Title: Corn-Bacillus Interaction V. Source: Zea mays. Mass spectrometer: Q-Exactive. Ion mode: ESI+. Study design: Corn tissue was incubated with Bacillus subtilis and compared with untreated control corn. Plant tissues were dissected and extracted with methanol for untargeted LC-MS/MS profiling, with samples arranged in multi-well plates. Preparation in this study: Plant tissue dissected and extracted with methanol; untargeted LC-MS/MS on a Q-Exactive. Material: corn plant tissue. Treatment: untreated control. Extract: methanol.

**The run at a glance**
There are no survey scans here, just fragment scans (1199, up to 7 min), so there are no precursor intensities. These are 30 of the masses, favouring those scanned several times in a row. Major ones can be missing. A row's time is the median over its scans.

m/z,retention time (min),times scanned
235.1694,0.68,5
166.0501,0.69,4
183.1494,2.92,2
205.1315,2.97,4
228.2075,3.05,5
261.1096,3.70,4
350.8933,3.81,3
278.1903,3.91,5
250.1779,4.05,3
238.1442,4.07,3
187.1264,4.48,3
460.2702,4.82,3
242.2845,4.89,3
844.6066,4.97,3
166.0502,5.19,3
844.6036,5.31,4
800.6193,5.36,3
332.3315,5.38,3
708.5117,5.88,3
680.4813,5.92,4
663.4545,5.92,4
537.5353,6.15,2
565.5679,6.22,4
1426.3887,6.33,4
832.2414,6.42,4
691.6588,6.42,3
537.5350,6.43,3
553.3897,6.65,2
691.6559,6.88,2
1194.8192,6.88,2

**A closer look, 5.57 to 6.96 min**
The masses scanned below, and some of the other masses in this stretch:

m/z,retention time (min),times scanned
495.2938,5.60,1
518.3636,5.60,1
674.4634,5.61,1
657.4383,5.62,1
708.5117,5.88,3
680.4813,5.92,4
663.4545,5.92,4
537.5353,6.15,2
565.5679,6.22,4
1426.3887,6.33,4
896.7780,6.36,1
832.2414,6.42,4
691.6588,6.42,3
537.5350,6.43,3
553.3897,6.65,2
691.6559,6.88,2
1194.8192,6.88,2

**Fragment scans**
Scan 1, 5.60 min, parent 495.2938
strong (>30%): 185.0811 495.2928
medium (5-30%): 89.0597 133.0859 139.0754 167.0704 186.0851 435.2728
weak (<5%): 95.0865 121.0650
Ion C25H44NaO8+, likely [M+Na]+ of C25H44O8; structure open.
Peak assignments: 89.0597: C4H9O2+; 95.0865: C7H11+; 121.0650: C8H9O+; 133.0859: C6H13O3+; 139.0754: C8H11O2+; 167.0704: C9H11O3+; 185.0811: C9H13O4+; 435.2728: C23H40NaO6+; 495.2928: C25H44NaO8+ (precursor)

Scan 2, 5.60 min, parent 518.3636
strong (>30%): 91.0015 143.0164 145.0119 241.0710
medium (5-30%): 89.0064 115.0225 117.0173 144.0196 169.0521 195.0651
Best ion formula, uncertain: C25H53NNaO8+. This ion alone may not settle the call.

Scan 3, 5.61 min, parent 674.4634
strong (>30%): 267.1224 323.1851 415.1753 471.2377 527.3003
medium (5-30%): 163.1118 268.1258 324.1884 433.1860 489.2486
Likely CC(C)(C)c1cc(CCC(=O)OCC(CO)(CO)COC(=O)CCc2cc(C(C)(C)C)c(O)c(C(C)(C)C)c2)cc(C(C)(C)C)c1O (C39H60O8, [M+NH4]+). Likely class: Benzene and substituted derivatives.
Structure candidates for C39H60O8 [M+NH4]+, most likely first: CC(C)(C)c1cc(CCC(=O)OCC(CO)(CO)COC(=O)CCc2cc(C(C)(C)C)c(O)c(C(C)(C)C)c2)cc(C(C)(C)C)c1O (0.76); none of these (0.24)
Peak assignments: 163.1118: C11H15O+; 267.1224: C14H19O5+; 323.1851: C18H27O5+; 433.1860: C23H29O8+; 489.2486: C27H37O8+

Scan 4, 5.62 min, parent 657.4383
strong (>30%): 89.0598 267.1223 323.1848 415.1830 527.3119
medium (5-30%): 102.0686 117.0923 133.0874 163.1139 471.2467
Elutes with scan 3, and the two masses fit one molecule, C39H60O8, as [M+NH4]+ there and [M+H]+ here. That would make the ion C39H61O8+.

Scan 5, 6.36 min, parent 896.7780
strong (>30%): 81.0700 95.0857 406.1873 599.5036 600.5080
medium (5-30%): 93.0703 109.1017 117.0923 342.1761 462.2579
No confident formula. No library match.

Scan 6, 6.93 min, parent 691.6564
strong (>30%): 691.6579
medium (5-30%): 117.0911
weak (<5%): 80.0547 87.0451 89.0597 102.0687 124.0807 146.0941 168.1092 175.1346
No confident formula. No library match.

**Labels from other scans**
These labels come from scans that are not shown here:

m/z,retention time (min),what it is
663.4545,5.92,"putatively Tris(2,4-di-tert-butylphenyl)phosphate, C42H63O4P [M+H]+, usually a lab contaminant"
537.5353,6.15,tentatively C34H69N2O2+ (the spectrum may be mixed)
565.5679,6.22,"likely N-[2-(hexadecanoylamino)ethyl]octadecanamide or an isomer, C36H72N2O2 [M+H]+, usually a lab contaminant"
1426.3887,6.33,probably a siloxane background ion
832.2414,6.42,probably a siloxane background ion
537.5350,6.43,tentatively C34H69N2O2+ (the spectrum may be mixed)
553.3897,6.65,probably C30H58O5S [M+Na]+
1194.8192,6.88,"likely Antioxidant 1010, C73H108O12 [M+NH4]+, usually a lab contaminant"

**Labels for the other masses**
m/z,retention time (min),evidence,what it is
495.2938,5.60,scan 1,probably C25H44O8 [M+Na]+
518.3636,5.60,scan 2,tentatively C25H53NNaO8+
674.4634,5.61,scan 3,"likely CC(C)(C)c1cc(CCC(=O)OCC(CO)(CO)COC(=O)CCc2cc(C(C)(C)C)c(O)c(C(C)(C)C)c2)cc(C(C)(C)C)c1O, C39H60O8 [M+NH4]+, usually a lab contaminant"
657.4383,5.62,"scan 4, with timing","probably [M+H]+ of the molecule that gives 674.4634 (C39H60O8), usually a lab contaminant"
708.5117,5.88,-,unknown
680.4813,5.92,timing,"probably [M+NH4]+ of the molecule that gives 663.4545 (putatively Tris(2,4-di-tert-butylphenyl)phosphate), usually a lab contaminant"
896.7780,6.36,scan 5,unknown
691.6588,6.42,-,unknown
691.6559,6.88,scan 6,unknown

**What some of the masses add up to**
- At 5.61 min, 2 masses probably come from one molecule, likely CC(C)(C)c1cc(CCC(=O)OCC(CO)(CO)COC(=O)CCc2cc(C(C)(C)C)c(O)c(C(C)(C)C)c2)cc(C(C)(C)C)c1O (C39H60O8), usually a lab contaminant: 674.4634 [M+NH4]+ and 657.4383 [M+H]+.
- At 5.92 min, 2 masses probably come from one molecule, putatively Tris(2,4-di-tert-butylphenyl)phosphate (C42H63O4P), usually a lab contaminant: 663.4545 [M+H]+ and 680.4813 [M+NH4]+.